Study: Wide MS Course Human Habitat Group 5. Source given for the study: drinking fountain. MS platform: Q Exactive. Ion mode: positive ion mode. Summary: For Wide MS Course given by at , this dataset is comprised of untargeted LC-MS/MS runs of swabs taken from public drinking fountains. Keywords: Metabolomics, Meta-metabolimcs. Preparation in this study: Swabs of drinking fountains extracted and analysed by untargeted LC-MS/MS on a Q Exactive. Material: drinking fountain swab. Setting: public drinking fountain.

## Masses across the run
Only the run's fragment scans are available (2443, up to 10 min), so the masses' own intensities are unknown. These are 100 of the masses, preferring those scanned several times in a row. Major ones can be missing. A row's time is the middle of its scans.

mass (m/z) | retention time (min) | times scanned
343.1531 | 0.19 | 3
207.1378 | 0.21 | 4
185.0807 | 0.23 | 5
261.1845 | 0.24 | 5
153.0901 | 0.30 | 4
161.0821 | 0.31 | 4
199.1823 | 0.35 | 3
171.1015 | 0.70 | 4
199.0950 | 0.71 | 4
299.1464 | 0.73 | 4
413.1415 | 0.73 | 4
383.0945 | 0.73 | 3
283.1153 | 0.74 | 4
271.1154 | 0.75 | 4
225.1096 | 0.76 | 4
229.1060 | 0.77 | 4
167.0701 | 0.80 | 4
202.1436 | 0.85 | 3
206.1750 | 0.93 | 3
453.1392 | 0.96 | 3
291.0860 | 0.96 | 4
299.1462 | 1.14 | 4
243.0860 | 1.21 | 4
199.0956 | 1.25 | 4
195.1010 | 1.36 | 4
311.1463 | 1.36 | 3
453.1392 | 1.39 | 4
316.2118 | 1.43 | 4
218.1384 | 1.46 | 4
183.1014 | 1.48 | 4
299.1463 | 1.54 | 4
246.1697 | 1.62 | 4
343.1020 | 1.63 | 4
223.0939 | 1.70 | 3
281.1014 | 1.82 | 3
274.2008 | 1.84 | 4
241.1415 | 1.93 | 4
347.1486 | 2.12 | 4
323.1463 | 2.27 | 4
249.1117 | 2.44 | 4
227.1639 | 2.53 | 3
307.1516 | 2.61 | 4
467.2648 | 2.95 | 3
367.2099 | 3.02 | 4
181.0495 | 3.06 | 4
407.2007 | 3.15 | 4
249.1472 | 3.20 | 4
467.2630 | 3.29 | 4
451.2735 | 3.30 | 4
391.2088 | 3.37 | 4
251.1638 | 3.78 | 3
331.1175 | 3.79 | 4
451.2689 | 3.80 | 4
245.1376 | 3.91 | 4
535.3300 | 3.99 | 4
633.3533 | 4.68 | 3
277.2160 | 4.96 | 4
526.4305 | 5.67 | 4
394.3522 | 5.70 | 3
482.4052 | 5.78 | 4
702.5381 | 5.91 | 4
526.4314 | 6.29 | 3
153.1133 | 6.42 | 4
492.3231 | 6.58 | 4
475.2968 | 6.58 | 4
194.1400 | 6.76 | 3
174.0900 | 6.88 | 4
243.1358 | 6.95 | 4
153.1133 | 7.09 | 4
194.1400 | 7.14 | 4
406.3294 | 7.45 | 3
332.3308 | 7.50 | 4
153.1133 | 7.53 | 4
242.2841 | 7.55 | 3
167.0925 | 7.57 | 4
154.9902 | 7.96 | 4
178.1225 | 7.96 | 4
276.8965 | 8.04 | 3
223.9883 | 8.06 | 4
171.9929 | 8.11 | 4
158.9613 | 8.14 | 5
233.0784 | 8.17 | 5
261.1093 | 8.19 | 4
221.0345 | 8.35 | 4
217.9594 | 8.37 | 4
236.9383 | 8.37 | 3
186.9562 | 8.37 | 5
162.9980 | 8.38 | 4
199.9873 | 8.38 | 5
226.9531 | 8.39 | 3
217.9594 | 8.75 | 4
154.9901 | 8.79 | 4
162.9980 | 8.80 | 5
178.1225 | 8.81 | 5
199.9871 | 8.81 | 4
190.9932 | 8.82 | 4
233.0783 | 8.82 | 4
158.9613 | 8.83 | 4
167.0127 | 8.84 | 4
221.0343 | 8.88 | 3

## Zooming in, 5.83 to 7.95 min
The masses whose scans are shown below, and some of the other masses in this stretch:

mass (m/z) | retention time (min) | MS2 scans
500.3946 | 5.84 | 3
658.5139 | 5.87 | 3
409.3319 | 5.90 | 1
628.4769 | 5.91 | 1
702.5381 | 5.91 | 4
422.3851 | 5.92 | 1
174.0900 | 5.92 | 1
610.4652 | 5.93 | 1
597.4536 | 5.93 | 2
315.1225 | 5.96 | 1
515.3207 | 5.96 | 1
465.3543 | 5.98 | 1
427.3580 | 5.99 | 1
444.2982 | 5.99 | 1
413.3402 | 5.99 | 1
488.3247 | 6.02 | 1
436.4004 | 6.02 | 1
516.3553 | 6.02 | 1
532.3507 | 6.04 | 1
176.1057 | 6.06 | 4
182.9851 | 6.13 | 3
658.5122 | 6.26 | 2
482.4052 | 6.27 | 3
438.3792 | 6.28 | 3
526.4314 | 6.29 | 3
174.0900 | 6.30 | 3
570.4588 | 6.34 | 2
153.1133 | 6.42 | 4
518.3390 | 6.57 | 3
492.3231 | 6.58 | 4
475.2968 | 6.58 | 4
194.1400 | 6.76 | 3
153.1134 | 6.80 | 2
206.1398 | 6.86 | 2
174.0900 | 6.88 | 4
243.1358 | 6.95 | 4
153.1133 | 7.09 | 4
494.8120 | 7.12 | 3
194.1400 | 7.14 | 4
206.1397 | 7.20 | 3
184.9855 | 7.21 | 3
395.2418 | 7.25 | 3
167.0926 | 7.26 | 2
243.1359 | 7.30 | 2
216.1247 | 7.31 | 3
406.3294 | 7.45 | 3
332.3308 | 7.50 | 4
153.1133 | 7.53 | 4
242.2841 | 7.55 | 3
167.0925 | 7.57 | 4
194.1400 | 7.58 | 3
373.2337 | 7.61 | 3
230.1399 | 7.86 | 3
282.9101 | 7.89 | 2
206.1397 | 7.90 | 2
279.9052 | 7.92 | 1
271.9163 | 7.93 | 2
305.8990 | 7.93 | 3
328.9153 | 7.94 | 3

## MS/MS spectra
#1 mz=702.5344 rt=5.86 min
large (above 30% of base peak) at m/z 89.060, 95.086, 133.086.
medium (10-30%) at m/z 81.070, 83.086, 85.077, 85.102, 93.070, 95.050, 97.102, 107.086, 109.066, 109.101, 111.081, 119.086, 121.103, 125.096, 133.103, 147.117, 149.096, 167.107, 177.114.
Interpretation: Peaks explained: 109.101 C8H13+, 107.086 C8H11+, 95.086 C7H11+, 89.060 C4H9O2+, 85.102 C6H13+, 81.070 C6H9+. Best ion formula, uncertain: C35H76NO12+. (p = 0.58)

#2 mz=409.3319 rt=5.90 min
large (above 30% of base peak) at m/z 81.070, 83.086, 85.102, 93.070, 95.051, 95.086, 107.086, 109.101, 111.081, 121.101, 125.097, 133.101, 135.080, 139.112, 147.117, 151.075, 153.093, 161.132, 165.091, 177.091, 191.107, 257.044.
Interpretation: Fragments: 191.107 C12H15O2+, 95.086 C7H11+, 85.102 C6H13+, 81.070 C6H9+. C25H45O4+; most likely C25H44O4 as [M+H]+. No structure assigned. (p = 0.80)

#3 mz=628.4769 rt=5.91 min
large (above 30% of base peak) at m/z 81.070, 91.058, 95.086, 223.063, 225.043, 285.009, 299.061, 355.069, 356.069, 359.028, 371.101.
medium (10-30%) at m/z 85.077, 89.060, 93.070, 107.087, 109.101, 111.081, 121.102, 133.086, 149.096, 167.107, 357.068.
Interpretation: Composition C35H66NO8+; not identified further. This scan alone may not settle the call.

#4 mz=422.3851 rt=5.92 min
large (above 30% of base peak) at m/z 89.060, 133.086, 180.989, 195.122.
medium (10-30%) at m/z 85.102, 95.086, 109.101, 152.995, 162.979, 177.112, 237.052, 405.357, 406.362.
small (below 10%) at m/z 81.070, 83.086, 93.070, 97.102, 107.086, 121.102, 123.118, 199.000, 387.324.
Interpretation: Best ion formula, uncertain: C23H52NO5+. (p = 0.85)

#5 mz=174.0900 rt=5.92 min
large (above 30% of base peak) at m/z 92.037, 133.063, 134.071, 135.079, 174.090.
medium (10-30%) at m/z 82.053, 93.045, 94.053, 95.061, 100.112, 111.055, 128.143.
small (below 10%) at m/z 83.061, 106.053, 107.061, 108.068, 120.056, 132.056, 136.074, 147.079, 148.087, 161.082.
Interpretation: Small ions: 95.061 C5H7N2+.

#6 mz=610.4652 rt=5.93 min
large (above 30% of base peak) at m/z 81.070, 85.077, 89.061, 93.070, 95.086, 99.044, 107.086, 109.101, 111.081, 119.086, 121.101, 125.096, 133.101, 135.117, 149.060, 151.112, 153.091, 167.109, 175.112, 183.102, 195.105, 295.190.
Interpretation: Formula candidates: C35H64NO7+, score 0.37. Small ions: 107.086 C8H11+, 95.086 C7H11+, 93.070 C7H9+, 85.077 C4H9N2+, 81.070 C6H9+.

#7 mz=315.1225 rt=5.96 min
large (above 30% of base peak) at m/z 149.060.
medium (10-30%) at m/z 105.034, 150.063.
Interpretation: Tentatively Diethylene glycol dibenzoate, O=C(OCCOCCOC(=O)c1ccccc1)c1ccccc1 (C18H18O5, [M+H]+). (p = 0.57).
Possible structures for C18H18O5 [M+H]+ (probability):
- Diethylene glycol dibenzoate, O=C(OCCOCCOC(=O)c1ccccc1)c1ccccc1 57%
- not listed 43%

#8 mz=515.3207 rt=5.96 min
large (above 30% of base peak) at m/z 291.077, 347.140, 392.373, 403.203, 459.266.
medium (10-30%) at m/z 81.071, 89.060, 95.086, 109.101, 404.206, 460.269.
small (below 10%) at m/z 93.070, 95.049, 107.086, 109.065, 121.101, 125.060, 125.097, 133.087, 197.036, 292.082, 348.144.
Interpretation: Best ion formula, uncertain: C24H51O9S+. This scan alone may not settle the call.

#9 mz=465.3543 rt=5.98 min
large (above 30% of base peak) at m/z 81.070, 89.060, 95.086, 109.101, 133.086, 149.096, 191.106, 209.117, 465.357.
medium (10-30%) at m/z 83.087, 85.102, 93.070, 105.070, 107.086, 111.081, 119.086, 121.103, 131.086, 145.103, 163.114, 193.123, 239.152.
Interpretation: Small ions: 109.101 C8H13+, 107.086 C8H11+, 95.086 C7H11+, 89.060 C4H9O2+, 81.070 C6H9+. Possible markers: 89.060 (polyethylene glycol unit).

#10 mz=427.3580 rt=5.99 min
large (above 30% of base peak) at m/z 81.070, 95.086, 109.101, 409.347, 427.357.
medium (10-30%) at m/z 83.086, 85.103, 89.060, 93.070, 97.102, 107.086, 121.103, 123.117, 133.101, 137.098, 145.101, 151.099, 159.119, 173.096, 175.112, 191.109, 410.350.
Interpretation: Best ion formula, uncertain: C29H47O2+. (p = 0.89). Likely class: Steroids and steroid derivatives. This scan alone may not settle the call.
Possible structures for C29H46O2 [M+H]+ (probability):
- Stigmast-4-ene-3,6-dione, CCC(CCC(C)C1CCC2C3CC(=O)C4=CC(=O)CCC4(C)C3CCC12C)C(C)C 31%
- CCC(CCC(C)C1CCC2(C)C1CCC1C2CC(=O)C2=CC(=O)CCC21C)C(C)C 5%
- Stigmast-5-ene-3,7-dione, CCC(CCC(C)C1CCC2C3C(=O)C=C4CC(=O)CCC4(C)C3CCC12C)C(C)C 3%
- not listed 61%

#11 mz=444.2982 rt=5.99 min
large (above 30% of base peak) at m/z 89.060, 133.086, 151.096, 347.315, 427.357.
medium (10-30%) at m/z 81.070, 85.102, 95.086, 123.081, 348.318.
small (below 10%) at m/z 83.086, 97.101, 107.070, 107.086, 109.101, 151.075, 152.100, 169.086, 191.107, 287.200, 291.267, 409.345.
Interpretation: Fragments: 151.096 C6H15O4+, 89.060 C4H9O2+. [M+NH4]+ of C20H42O7S; a weak lead is 2-[2-(2-tetradecoxyethoxy)ethoxy]ethyl hydrogen sulfate, CCCCCCCCCCCCCCOCCOCCOCCOS(=O)(=O)O or something close to it. (p = 0.57)

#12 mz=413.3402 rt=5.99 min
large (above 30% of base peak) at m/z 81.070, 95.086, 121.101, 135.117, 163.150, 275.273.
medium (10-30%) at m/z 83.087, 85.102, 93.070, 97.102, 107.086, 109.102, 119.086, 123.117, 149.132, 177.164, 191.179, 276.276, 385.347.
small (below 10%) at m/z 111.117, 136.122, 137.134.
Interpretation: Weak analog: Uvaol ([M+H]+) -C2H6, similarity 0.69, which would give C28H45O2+. Formula candidates: C28H45O2+, score 0.66. Under C28H45O2+: fragments: 275.273 C20H35+, 135.117 C10H15+, 95.086 C7H11+, 81.070 C6H9+. Precursor loses CO to 385.347.

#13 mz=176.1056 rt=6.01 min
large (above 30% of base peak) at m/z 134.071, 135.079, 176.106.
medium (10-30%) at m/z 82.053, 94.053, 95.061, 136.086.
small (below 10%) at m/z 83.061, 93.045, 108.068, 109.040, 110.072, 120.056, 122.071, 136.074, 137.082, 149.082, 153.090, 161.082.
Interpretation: Best ion formula, uncertain: C11H14NO+. This spectrum alone may not be enough to confirm it.

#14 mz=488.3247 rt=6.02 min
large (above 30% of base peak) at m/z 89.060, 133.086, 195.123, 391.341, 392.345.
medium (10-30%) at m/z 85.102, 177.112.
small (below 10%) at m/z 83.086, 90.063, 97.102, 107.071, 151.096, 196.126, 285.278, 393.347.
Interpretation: Assigned ions: 391.341 C22H47O5+, 195.123 C8H19O5+, 89.060 C4H9O2+. [M+NH4]+ of C22H46O8S; probably CCCCCCCCCCCCCCOCCOCCOCCOCCOS(=O)(=O)O or a near isomer. (p = 0.73) Likely class: Organic sulfuric acids and derivatives.

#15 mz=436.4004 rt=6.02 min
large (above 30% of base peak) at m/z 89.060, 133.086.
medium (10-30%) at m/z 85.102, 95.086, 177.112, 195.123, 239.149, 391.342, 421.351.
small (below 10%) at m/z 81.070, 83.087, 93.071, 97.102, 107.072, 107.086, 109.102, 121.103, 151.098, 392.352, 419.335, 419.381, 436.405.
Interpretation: Peaks explained: 195.123 C8H19O5+, 85.102 C6H13+. C24H54NO5+; most likely C24H50O5 as [M+NH4]+. No structure assigned. (p = 0.81).
Possible structures for C24H50O5 [M+NH4]+ (probability):
- 2-[2-[2-(2-hexadecoxyethoxy)ethoxy]ethoxy]ethanol, CCCCCCCCCCCCCCCCOCCOCCOCCOCCO 50%
- not listed 50%

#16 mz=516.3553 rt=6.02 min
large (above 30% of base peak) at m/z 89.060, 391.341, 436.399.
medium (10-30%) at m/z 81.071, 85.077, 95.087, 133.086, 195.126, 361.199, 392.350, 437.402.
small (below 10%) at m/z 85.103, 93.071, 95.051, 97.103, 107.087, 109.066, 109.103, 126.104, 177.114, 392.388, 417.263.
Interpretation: Best ion formula, uncertain: C24H54NO8S+. This spectrum alone may not be enough to confirm it. (p = 0.63)

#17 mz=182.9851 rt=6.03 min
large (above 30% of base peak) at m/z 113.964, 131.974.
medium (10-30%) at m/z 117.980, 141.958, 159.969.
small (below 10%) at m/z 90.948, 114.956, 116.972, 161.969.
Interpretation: Likely inorganic or metal-containing ion. (p = 0.80)

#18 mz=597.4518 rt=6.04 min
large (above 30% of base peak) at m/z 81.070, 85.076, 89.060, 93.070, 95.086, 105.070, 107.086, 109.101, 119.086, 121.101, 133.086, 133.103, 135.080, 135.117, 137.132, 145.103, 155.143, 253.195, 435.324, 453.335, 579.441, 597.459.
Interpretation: Precursor loses H2O to 579.441. Small ions: 137.132 C10H17+, 109.101 C8H13+, 107.086 C8H11+, 95.086 C7H11+, 89.060 C4H9O2+. Possible markers: 89.060 (polyethylene glycol unit).

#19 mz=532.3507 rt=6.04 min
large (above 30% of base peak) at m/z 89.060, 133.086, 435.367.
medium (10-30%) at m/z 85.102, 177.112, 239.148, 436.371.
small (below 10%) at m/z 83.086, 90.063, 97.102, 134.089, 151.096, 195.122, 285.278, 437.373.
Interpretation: Fragment formulas: 435.367 C24H51O6+, 89.060 C4H9O2+. [M+NH4]+ of C24H50O9S; a weak lead is CCCCCCCCCCCCCCOCCOCCOCCOCCOCCOS(=O)(=O)O or something close to it. (p = 0.59) Likely class: Organic sulfuric acids and derivatives.

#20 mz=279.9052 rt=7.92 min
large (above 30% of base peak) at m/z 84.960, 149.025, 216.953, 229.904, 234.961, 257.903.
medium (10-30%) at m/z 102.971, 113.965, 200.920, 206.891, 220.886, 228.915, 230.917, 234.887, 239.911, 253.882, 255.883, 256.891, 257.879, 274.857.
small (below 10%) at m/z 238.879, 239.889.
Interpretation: Likely inorganic or metal-containing ion. (p = 0.80)

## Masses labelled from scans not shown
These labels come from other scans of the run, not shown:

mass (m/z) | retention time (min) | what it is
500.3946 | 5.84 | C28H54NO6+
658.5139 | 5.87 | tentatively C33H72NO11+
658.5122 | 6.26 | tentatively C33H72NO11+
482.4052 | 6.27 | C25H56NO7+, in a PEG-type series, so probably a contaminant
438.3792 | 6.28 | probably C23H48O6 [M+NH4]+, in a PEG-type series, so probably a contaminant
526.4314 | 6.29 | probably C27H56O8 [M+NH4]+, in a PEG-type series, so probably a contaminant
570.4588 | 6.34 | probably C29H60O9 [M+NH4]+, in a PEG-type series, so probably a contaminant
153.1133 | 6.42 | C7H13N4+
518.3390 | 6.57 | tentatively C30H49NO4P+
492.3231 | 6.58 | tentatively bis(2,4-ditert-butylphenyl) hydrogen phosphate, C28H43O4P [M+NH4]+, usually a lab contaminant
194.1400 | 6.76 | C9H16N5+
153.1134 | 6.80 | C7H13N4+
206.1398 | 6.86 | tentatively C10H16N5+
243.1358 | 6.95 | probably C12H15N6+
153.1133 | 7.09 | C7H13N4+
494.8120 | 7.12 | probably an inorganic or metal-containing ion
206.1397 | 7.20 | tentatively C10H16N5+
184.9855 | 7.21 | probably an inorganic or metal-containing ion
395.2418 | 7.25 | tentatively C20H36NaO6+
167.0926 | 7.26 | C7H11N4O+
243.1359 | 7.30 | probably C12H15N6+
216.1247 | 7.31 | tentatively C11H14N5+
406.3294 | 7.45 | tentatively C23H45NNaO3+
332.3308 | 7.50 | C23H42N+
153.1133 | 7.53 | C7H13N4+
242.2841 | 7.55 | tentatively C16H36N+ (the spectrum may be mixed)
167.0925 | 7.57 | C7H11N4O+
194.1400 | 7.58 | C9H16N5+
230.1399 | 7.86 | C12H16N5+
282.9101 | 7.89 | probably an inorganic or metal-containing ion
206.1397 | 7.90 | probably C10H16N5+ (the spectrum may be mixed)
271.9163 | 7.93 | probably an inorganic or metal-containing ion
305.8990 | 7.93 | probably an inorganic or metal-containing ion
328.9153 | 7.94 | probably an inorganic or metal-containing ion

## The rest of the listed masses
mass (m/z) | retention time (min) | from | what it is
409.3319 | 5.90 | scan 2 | probably C25H44O4 [M+H]+
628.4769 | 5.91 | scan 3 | probably C35H66NO8+
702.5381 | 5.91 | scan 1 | tentatively C35H76NO12+
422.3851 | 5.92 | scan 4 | tentatively C23H52NO5+
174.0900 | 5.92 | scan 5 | unlabelled
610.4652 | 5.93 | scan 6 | unlabelled
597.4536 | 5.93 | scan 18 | unlabelled
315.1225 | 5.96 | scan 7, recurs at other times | tentatively Diethylene glycol dibenzoate, C18H18O5 [M+H]+, usually a lab contaminant (perhaps background, or a peak's tail)
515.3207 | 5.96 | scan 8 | tentatively C24H51O9S+
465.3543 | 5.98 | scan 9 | unlabelled
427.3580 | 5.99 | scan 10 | tentatively C29H47O2+
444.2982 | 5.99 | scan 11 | tentatively 2-[2-(2-tetradecoxyethoxy)ethoxy]ethyl hydrogen sulfate or an isomer, C20H42O7S [M+NH4]+, usually a lab contaminant
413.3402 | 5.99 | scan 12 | unlabelled
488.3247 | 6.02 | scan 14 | likely CCCCCCCCCCCCCCOCCOCCOCCOCCOS(=O)(=O)O or an isomer, C22H46O8S [M+NH4]+, usually a lab contaminant
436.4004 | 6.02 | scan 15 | probably C24H50O5 [M+NH4]+
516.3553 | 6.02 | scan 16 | tentatively C24H54NO8S+
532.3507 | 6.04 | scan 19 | tentatively CCCCCCCCCCCCCCOCCOCCOCCOCCOCCOS(=O)(=O)O or an isomer, C24H50O9S [M+NH4]+, usually a lab contaminant
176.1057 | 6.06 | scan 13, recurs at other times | tentatively C11H14NO+ (perhaps background, or a peak's tail)
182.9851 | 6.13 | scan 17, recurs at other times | probably an inorganic or metal-containing ion (perhaps background, or a peak's tail)
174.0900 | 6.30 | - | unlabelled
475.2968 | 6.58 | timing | probably [M+H]+ of the molecule that gives 492.3231 (C28H43O4P), usually a lab contaminant
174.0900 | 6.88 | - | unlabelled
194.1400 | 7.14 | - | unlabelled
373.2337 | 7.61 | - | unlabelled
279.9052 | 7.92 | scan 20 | probably an inorganic or metal-containing ion

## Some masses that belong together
- At 6.58 min, 2 masses probably come from one molecule, tentatively bis(2,4-ditert-butylphenyl) hydrogen phosphate (C28H43O4P), usually a lab contaminant: 492.3231 [M+NH4]+ and 475.2968 [M+H]+.